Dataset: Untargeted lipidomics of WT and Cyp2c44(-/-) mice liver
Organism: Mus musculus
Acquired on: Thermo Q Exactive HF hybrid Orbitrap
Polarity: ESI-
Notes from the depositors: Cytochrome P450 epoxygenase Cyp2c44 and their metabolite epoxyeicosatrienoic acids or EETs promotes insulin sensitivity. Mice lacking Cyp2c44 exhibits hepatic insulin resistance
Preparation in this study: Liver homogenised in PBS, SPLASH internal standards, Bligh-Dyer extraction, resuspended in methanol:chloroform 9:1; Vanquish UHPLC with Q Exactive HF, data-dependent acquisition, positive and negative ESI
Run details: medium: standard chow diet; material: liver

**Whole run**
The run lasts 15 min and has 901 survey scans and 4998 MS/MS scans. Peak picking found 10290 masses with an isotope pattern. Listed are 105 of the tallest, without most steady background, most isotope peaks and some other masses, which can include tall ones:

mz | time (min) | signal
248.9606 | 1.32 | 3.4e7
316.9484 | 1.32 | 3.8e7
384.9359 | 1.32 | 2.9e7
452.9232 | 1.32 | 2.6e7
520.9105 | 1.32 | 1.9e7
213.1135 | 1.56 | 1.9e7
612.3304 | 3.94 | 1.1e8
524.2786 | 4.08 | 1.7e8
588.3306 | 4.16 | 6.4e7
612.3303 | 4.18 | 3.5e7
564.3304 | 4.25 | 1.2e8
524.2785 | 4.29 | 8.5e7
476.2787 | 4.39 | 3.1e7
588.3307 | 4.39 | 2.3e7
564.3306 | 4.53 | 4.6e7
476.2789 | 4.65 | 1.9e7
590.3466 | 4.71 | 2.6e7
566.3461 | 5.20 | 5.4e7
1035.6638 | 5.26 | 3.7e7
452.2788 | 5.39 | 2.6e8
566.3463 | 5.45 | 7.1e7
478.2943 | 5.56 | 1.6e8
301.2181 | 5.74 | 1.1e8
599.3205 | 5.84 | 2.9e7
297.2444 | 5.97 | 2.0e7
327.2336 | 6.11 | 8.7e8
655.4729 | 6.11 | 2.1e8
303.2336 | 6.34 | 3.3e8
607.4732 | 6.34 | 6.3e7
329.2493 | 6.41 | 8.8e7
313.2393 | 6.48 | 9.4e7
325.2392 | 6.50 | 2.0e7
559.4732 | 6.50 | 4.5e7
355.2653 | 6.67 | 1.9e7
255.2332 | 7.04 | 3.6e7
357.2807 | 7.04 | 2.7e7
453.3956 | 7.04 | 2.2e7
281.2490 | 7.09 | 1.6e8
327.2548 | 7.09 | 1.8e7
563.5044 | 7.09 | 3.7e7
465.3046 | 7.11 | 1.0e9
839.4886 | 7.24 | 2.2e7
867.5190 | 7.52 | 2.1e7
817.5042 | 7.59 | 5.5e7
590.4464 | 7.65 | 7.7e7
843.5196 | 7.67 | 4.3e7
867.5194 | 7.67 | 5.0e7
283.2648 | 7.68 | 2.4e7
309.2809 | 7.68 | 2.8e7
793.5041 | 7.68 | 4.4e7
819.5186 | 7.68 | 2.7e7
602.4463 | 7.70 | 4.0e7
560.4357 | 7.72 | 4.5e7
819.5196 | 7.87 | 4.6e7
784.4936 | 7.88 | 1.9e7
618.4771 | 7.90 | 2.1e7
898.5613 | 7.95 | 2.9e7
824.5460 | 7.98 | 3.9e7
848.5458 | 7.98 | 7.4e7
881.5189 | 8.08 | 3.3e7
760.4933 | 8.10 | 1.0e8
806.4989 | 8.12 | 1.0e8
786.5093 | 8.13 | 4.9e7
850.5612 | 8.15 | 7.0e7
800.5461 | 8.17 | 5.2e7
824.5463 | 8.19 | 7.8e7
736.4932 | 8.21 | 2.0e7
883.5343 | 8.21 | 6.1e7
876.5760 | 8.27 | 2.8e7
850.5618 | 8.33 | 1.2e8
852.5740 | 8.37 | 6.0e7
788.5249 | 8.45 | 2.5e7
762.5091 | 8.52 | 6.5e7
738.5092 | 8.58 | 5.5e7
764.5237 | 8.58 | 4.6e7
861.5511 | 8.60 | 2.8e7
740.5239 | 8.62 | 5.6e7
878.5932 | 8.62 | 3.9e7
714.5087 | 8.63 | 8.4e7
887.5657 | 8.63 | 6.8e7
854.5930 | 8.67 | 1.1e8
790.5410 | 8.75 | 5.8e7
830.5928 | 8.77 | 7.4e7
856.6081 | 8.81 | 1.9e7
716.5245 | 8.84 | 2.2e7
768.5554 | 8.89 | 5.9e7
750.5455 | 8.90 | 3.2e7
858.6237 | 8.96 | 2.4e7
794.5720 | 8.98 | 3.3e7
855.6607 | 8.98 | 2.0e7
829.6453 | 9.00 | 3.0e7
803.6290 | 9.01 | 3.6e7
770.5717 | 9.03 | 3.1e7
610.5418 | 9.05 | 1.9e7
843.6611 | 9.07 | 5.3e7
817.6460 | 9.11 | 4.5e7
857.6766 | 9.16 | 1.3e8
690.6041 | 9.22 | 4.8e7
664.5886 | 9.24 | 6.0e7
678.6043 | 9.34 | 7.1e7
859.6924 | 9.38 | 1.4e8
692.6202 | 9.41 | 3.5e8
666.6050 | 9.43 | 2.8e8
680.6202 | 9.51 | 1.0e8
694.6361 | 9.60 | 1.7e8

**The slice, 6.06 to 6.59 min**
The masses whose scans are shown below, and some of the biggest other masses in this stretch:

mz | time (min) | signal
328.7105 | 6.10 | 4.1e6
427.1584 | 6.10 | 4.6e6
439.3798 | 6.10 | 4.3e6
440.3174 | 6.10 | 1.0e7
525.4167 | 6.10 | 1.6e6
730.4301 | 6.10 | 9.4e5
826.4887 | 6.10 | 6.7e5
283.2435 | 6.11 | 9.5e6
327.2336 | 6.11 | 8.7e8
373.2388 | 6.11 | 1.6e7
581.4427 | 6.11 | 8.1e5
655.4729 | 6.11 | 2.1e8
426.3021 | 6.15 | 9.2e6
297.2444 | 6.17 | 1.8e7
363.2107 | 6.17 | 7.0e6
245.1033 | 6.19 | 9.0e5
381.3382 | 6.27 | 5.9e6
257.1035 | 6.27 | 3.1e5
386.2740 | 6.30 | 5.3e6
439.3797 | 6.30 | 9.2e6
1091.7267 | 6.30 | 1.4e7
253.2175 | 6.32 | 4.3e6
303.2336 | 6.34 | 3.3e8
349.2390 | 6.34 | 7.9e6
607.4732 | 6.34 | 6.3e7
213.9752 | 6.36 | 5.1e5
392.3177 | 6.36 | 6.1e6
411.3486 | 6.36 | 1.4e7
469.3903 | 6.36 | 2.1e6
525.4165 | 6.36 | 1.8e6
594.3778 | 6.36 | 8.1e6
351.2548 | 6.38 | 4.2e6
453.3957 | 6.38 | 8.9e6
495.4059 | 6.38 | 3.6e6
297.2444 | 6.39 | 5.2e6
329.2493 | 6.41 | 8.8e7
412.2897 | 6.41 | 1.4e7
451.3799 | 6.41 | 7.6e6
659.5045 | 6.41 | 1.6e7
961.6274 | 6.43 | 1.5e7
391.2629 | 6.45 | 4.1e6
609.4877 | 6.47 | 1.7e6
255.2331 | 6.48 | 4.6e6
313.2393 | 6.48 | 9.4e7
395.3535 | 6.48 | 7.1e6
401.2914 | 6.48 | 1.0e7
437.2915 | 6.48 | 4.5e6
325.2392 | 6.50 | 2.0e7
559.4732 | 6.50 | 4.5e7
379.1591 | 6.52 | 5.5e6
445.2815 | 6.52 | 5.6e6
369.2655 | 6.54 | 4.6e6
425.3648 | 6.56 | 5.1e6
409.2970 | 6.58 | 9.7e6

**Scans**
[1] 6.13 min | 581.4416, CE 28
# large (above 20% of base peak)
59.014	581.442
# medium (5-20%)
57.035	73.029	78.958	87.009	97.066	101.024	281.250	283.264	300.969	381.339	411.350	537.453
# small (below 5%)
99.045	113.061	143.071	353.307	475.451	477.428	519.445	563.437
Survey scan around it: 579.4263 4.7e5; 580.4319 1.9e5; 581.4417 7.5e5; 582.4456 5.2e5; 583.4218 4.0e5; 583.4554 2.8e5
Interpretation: Best ion formula, uncertain: C34H61O7-. A better scan would help confirm this. Confidence 0.77.
Peak assignments: 57.035: C3H5O-; 59.014: C2H3O2-; 87.009: C3H3O3-; 97.066: C6H9O-; 99.045: C5H7O2-; 101.024: C4H5O3-; 113.061: C6H9O2-; 143.071: C7H11O3-; 281.250: C18H33O2-; 283.264: C18H35O2-; 353.307: C22H41O3-; 381.339: C24H45O3-; 411.350: C25H47O4-; 537.453: C33H61O5- (loss of CO2); 581.442: C34H61O7- (precursor)

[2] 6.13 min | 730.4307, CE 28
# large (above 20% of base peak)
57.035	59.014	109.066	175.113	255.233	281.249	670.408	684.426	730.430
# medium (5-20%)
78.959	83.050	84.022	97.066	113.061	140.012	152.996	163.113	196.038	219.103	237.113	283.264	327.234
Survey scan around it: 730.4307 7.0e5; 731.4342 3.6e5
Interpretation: Losses from the precursor: CH2O2 to 684.426, C2H4O2 to 670.408. Ranked ion formulas (unconfirmed): C37H65NO11P-, score 0.75; C39H60N3O10-, score 0.22. If C37H65NO11P-: assigned product ions: 684.426 C36H63NO9P-, 670.408 C35H61NO9P-, 327.234 C22H31O2-, 283.264 C18H35O2-, 281.249 C18H33O2-, 255.233 C16H31O2-, 237.113 C13H17O4-, 219.103 C13H15O3-, 196.038 C5H11NO5P-, 175.113 C12H15O-, 163.113 C11H15O-, 152.996 C3H6O5P-, 140.012 C2H7NO4P-, 113.061 C6H9O2-, 109.066 C7H9O-, 97.066 C6H9O-, 83.050 C5H7O-, 78.959 O3P-, 59.014 C2H3O2-, 57.035 C3H5O-. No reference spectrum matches.

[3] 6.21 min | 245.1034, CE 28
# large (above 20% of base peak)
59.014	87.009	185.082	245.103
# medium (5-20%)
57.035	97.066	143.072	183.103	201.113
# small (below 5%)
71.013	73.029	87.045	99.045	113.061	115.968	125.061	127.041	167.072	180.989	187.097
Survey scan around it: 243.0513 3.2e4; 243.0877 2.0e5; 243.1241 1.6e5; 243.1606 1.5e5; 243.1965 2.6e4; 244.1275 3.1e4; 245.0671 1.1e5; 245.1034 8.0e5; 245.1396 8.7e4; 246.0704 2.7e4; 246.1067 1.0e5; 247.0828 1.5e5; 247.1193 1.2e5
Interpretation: Ion formula C11H17O6-; adduct and structure open. Confidence 1.00.
Peak assignments: 57.035: C3H5O-; 59.014: C2H3O2-; 87.009: C3H3O3-; 97.066: C6H9O-; 99.045: C5H7O2-; 143.072: C7H11O3-; 183.103: C10H15O3- (loss of CH2O3); 185.082: C9H13O4- (loss of C2H4O2); 201.113: C10H17O4- (loss of CO2); 245.103: C11H17O6- (precursor)

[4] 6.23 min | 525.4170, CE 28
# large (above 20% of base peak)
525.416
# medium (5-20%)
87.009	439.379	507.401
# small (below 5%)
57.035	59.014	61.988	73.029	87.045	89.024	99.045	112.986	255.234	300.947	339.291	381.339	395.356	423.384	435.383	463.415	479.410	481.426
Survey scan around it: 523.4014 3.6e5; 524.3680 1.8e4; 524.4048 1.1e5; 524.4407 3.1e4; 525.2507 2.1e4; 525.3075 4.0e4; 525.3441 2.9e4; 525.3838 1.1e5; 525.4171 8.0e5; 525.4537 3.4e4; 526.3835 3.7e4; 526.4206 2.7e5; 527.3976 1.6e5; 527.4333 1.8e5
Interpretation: Ion formula C31H57O6-; adduct and structure open. Confidence 0.98.
Peak assignments: 57.035: C3H5O-; 59.014: C2H3O2-; 73.029: C3H5O2-; 87.009: C3H3O3-; 87.045: C4H7O2-; 89.024: C3H5O3-; 99.045: C5H7O2-; 255.234: C16H31O2-; 339.291: C21H39O3-; 381.339: C24H45O3-; 423.384: C27H51O3-; 439.379: C27H51O4- (loss of C4H6O2); 463.415: C30H55O3- (loss of CH2O3); 479.410: C30H55O4- (loss of CH2O2); 481.426: C30H57O4- (loss of CO2); 525.416: C31H57O6- (precursor)

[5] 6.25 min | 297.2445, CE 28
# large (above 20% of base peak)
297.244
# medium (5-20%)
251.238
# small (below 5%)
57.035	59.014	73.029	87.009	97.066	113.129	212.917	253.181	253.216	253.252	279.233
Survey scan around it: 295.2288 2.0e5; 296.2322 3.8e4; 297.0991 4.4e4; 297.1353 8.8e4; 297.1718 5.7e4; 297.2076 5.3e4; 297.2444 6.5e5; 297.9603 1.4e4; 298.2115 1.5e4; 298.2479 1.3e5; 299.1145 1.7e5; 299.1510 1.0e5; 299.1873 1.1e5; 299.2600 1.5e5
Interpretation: Ion formula C18H33O3-; adduct and structure open. Confidence 1.00.
Peak assignments: 57.035: C3H5O-; 59.014: C2H3O2-; 73.029: C3H5O2-; 87.009: C3H3O3-; 97.066: C6H9O-; 251.238: C17H31O- (loss of CH2O2); 253.181: C15H25O3- (loss of C3H8); 279.233: C18H31O2- (loss of H2O); 297.244: C18H33O3- (precursor)

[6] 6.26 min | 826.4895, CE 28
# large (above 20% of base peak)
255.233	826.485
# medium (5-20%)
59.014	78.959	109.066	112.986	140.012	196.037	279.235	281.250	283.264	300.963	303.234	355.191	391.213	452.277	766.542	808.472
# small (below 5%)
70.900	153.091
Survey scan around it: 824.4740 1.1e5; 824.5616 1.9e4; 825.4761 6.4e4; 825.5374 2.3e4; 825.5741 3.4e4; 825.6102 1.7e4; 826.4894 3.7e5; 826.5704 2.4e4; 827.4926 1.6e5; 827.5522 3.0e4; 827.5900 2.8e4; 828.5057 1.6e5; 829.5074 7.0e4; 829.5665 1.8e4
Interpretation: Tentatively the lipid PE 38:6;O4 (C43H74NO12P, [M-H]-). Confidence 0.52.
Peak assignments: 59.014: C2H3O2-; 78.959: O3P-; 109.066: C7H9O-; 140.012: C2H7NO4P-; 196.037: C9H8O5-•; 255.233: C16H31O2-; 281.250: C18H33O2-; 283.264: C18H35O2-; 303.234: C20H31O2-; 391.213: C22H31O6-; 826.485: C43H73NO12P- (precursor)

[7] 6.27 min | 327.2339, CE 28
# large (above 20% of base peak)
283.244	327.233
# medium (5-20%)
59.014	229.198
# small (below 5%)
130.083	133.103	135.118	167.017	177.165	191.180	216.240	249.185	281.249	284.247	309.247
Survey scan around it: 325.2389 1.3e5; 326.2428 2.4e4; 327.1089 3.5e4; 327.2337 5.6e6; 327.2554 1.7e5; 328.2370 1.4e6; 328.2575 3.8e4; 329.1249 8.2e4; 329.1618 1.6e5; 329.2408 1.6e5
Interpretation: C22H31O2-; most likely C22H32O2 as [M-H]-. No structure assigned. Confidence 0.94.
Peak assignments: 59.014: C2H3O2-; 135.118: C10H15-; 177.165: C13H21-; 283.244: C21H31- (loss of CO2); 327.233: C22H31O2- (precursor)

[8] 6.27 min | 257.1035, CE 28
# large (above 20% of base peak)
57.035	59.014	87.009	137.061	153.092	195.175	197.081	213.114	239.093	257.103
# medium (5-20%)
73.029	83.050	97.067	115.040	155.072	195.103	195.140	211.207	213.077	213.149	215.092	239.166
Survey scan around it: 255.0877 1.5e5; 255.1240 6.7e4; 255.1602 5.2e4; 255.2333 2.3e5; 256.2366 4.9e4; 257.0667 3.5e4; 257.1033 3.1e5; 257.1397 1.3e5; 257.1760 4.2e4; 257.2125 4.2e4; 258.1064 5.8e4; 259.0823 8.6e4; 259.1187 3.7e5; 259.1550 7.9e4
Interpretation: Ion formula C12H17O6-; adduct and structure open. Confidence 0.99.
Peak assignments: 57.035: C3H5O-; 59.014: C2H3O2-; 73.029: C3H5O2-; 83.050: C5H7O-; 87.009: C3H3O3-; 97.067: C6H9O-; 115.040: C5H7O3-; 137.061: C8H9O2-; 153.092: C9H13O2-; 155.072: C8H11O3-; 195.103: C11H15O3- (loss of CH2O3); 197.081: C10H13O4- (loss of C2H4O2); 213.077: C10H13O5- (loss of C2H4O); 213.114: C11H17O4- (loss of CO2); 215.092: C10H15O5- (loss of C2H2O); 239.093: C12H15O5- (loss of H2O); 257.103: C12H17O6- (precursor)

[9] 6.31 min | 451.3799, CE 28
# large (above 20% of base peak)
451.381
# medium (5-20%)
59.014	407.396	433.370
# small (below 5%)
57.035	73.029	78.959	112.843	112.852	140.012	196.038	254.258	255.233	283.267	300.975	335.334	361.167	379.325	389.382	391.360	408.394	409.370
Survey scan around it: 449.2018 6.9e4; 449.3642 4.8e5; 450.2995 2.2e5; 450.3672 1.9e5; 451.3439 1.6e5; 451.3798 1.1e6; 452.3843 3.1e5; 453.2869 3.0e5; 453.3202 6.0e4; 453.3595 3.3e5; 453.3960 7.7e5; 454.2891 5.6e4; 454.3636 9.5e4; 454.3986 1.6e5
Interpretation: C28H51O4-; most likely C28H52O4 as [M-H]-. No structure assigned. Confidence 0.94.
Peak assignments: 57.035: C3H5O-; 59.014: C2H3O2-; 73.029: C3H5O2-; 255.233: C16H31O2-; 391.360: C26H47O2- (loss of C2H4O2); 409.370: C26H49O3- (loss of C2H2O); 433.370: C28H49O3- (loss of H2O); 451.381: C28H51O4- (precursor)

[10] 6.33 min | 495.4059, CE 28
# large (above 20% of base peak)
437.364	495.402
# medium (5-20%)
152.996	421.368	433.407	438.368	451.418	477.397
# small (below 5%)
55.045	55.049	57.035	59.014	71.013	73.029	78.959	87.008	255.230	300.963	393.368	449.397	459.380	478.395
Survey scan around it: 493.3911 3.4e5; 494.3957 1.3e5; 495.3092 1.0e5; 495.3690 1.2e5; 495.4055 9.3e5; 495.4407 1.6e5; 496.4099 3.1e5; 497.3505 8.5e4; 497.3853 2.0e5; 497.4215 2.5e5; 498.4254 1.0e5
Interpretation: Ranked ion formulas (unconfirmed): C30H55O5-, score 0.95. If C30H55O5-: fragments: 477.397 C30H53O4-, 437.364 C27H49O4-, 433.407 C29H53O2-, 421.368 C27H49O3-, 59.014 C2H3O2-, 57.035 C3H5O-. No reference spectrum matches.

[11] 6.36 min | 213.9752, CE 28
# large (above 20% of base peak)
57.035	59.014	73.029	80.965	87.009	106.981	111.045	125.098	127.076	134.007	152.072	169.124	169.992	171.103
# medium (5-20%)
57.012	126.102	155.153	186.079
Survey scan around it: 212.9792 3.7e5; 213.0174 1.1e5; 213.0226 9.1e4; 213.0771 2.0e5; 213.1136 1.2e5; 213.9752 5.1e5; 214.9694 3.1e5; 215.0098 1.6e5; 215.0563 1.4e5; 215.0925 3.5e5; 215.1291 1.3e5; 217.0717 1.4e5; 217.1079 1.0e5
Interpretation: Small ions: 59.014 C2H3O2-. No formula scored well. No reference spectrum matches.

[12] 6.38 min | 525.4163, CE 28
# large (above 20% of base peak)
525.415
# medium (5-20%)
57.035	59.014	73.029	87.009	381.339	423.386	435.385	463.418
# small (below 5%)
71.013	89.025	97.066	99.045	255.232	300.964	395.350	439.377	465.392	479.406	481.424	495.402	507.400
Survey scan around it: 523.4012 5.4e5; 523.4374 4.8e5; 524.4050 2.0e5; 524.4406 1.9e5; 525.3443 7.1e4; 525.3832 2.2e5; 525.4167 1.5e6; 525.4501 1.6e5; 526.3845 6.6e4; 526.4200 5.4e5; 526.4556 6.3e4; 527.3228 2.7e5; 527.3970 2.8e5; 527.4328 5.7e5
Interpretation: Ion formula C31H57O6-; adduct and structure open. Confidence 0.98.
Peak assignments: 57.035: C3H5O-; 59.014: C2H3O2-; 71.013: C3H3O2-; 73.029: C3H5O2-; 87.009: C3H3O3-; 89.025: C3H5O3-; 97.066: C6H9O-; 99.045: C5H7O2-; 381.339: C24H45O3-; 423.386: C27H51O3-; 435.385: C28H51O3- (loss of C3H6O3); 463.418: C30H55O3- (loss of CH2O3); 525.415: C31H57O6- (precursor)

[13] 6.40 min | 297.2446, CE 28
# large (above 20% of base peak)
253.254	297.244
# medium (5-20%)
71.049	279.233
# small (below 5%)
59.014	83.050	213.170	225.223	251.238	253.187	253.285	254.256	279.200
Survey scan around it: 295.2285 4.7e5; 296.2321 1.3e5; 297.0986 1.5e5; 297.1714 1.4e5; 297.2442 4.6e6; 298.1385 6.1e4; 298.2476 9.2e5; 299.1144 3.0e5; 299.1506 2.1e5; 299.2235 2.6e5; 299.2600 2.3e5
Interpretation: Ion formula C18H33O3-; adduct and structure open. Confidence 1.00.
Peak assignments: 71.049: C4H7O-; 225.223: C15H29O- (loss of C3H4O2); 251.238: C17H31O- (loss of CH2O2); 253.254: C17H33O- (loss of CO2); 279.233: C18H31O2- (loss of H2O); 297.244: C18H33O3- (precursor)

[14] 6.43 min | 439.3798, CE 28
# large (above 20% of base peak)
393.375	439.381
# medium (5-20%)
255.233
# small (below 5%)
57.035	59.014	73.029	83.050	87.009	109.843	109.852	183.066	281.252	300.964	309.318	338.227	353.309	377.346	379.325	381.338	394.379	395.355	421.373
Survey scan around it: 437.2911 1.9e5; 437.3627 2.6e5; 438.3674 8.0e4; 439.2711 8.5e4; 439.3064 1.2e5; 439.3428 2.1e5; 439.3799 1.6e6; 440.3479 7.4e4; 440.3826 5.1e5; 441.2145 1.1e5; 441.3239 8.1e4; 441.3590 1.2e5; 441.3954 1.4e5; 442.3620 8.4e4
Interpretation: Ion formula C27H51O4-; adduct and structure open. Confidence 1.00.
Peak assignments: 57.035: C3H5O-; 59.014: C2H3O2-; 73.029: C3H5O2-; 83.050: C5H7O-; 255.233: C16H31O2-; 381.338: C24H45O3- (loss of C3H6O); 393.375: C26H49O2- (loss of CH2O2); 395.355: C25H47O3- (loss of C2H4O); 439.381: C27H51O4- (precursor)

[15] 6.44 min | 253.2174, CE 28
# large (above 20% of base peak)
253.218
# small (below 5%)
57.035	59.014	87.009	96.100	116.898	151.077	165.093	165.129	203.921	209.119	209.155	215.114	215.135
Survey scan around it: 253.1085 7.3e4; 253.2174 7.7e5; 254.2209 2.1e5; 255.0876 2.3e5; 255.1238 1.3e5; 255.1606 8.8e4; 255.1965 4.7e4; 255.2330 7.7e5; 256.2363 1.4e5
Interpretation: Best ion formula, uncertain: C16H29O2-.

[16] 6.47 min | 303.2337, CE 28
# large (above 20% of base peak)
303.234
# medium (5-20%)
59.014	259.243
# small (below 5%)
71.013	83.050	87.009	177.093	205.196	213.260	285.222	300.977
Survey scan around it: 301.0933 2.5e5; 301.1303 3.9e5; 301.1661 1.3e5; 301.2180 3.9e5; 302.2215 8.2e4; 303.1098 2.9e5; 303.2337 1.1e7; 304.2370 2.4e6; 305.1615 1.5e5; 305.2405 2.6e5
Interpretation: Ion formula C20H31O2-; adduct and structure open. May be an in-source fragment. Confidence 1.00.
Peak assignments: 59.014: C2H3O2-; 83.050: C5H7O-; 177.093: C11H13O2-; 205.196: C15H25- (loss of C5H6O2); 259.243: C19H31- (loss of CO2); 285.222: C20H29O- (loss of H2O); 303.234: C20H31O2- (precursor)

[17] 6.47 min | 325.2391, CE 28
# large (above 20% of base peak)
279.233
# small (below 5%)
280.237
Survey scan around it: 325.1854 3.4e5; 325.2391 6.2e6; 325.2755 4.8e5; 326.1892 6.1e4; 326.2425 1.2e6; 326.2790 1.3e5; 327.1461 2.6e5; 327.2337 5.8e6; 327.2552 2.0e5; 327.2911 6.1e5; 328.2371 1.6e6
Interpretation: Ion formula C19H33O4-; adduct and structure open. Confidence 0.99.
Peak assignments: 279.233: C18H31O2- (loss of CH2O2)

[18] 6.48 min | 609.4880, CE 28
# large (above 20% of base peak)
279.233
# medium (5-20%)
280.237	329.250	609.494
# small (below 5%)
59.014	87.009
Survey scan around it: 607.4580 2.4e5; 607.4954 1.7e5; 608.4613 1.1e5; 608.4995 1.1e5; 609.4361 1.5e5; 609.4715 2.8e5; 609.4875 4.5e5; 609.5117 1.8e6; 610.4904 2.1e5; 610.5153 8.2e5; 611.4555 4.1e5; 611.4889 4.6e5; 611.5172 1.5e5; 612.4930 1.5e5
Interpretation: C40H65O4-; most likely C40H66O4 as [M-H]-. No structure assigned. Confidence 0.97. The spectrum may be mixed.
Peak assignments: 279.233: C18H31O2-; 329.250: C22H33O2-; 609.494: C40H65O4- (precursor)
Chance of each structure for C40H66O4 [M-H]-: CCC=CCC=CCC=CCC=CC(CCCCCCCC(=O)O)OC(=O)CCCCCCCC=CCC=CCCCCC (23%); CCC=CCC=CCC=CCC=CCC=CCCCCCC(=O)OC(CC=CCCCCCCCC(=O)O)CCCCCC (8%); not listed (69%)

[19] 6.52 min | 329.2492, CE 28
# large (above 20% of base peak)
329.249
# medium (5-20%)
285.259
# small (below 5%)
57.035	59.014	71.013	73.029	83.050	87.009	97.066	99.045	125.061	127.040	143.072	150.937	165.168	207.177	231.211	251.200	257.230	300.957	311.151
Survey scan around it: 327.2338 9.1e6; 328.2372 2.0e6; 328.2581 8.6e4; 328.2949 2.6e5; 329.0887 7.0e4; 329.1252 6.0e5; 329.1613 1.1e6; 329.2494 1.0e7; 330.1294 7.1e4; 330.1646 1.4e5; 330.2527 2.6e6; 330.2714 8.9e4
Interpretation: Tentatively the lipid FA 22:5 (C22H34O2, [M-H]-). Confidence 0.57.
Peak assignments: 57.035: C3H5O-; 59.014: C2H3O2-; 73.029: C3H5O2-; 83.050: C5H7O-; 97.066: C6H9O-; 99.045: C5H7O2-; 125.061: C7H9O2-; 207.177: C14H23O-; 285.259: C21H33- (loss of CO2); 329.249: C22H33O2- (precursor)

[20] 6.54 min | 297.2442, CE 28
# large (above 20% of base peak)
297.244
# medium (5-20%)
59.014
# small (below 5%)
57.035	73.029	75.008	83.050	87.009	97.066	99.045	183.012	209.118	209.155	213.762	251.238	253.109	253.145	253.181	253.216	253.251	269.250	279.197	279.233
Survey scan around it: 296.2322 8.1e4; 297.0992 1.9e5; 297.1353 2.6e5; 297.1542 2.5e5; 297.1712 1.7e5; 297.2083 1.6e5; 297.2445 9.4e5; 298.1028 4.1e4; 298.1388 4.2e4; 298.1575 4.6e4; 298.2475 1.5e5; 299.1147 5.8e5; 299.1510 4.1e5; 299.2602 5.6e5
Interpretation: Ion formula C18H33O3-; adduct and structure open. Confidence 1.00.
Peak assignments: 57.035: C3H5O-; 59.014: C2H3O2-; 73.029: C3H5O2-; 75.008: C2H3O3-; 83.050: C5H7O-; 87.009: C3H3O3-; 97.066: C6H9O-; 99.045: C5H7O2-; 209.155: C13H21O2- (loss of C5H12O); 251.238: C17H31O- (loss of CH2O2); 253.181: C15H25O3- (loss of C3H8); 269.250: C17H33O2- (loss of CO); 279.233: C18H31O2- (loss of H2O); 297.244: C18H33O3- (precursor)

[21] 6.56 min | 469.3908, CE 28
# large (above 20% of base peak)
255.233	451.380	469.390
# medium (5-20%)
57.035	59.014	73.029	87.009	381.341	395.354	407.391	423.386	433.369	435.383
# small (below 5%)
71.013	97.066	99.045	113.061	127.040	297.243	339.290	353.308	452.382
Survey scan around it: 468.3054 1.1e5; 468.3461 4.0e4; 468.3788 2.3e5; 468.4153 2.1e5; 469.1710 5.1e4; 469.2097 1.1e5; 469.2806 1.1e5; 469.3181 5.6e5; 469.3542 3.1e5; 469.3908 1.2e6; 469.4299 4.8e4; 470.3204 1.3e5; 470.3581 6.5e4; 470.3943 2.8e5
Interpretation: Ion formula C28H53O5-; adduct and structure open. Confidence 1.00.
Peak assignments: 57.035: C3H5O-; 59.014: C2H3O2-; 71.013: C3H3O2-; 73.029: C3H5O2-; 87.009: C3H3O3-; 97.066: C6H9O-; 99.045: C5H7O2-; 113.061: C6H9O2-; 127.040: C6H7O3-; 255.233: C16H31O2-; 297.243: C18H33O3-; 339.290: C21H39O3-; 353.308: C22H41O3-; 395.354: C25H47O3- (loss of C3H6O2); 407.391: C27H51O2- (loss of CH2O3); 423.386: C27H51O3- (loss of CH2O2); 433.369: C28H49O3- (loss of 2 H2O); 451.380: C28H51O4- (loss of H2O); 469.390: C28H53O5- (precursor)

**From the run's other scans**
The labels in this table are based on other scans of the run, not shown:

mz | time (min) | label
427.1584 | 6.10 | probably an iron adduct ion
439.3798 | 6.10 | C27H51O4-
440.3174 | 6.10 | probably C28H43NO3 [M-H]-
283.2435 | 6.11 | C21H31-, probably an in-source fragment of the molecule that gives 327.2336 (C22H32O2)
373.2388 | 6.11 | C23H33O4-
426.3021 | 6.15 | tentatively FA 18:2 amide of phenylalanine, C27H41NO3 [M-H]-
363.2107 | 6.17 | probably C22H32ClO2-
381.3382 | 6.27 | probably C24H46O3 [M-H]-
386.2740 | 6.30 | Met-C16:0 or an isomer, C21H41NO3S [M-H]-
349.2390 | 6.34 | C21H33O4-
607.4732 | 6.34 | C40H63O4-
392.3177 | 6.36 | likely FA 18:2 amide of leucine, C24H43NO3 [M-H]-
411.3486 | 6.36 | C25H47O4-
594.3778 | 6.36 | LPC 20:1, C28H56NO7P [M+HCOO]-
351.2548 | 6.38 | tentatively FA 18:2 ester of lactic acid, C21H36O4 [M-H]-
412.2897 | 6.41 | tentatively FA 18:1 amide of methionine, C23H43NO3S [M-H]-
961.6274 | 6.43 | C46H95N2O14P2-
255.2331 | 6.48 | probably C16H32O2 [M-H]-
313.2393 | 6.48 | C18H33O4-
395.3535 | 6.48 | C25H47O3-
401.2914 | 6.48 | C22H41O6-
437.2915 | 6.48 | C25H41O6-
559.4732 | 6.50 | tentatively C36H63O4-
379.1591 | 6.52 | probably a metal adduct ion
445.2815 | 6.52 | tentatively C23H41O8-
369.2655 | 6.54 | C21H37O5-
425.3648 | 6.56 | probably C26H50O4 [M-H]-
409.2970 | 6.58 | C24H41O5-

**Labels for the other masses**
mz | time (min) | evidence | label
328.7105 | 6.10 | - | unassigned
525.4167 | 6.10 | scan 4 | C31H57O6-
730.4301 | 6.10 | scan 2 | unassigned
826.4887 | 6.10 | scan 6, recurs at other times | tentatively PE 38:6;O4, C43H74NO12P [M-H]- (perhaps background, or a peak's tail)
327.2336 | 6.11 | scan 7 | probably C22H32O2 [M-H]-
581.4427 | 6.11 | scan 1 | tentatively C34H61O7-
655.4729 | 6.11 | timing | probably [2M-H]- of the molecule that gives 327.2336 (C22H32O2)
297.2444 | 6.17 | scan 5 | C18H33O3-
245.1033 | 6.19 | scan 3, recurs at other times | C11H17O6- (perhaps background, or a peak's tail)
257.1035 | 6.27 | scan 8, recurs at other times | C12H17O6- (perhaps background, or a peak's tail)
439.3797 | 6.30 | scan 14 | C27H51O4-
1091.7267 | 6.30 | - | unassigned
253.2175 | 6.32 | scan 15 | tentatively C16H29O2-
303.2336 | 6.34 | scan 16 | C20H31O2-
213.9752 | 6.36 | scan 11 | unassigned
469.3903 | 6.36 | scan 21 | C28H53O5-
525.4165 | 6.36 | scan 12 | C31H57O6-
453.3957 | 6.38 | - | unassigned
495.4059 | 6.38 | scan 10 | unassigned
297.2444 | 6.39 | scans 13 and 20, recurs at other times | C18H33O3- (perhaps background, or a peak's tail)
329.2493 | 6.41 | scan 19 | tentatively FA 22:5, C22H34O2 [M-H]-
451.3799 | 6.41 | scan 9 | probably C28H52O4 [M-H]-
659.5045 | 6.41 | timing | probably [2M-H]- of the molecule that gives 329.2493 (tentatively FA 22:5)
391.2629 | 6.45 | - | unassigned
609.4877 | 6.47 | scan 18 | probably C40H66O4 [M-H]- (the spectrum may be mixed)
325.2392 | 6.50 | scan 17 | C19H33O4-

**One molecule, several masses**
- At 6.11 min, 3 masses probably come from one molecule, C22H32O2: 327.2336 [M-H]-, 655.4729 [2M-H]- and 283.2435 fragment.
- At 6.41 min, 2 masses probably come from one molecule, tentatively FA 22:5 (C22H34O2): 329.2493 [M-H]- and 659.5045 [2M-H]-.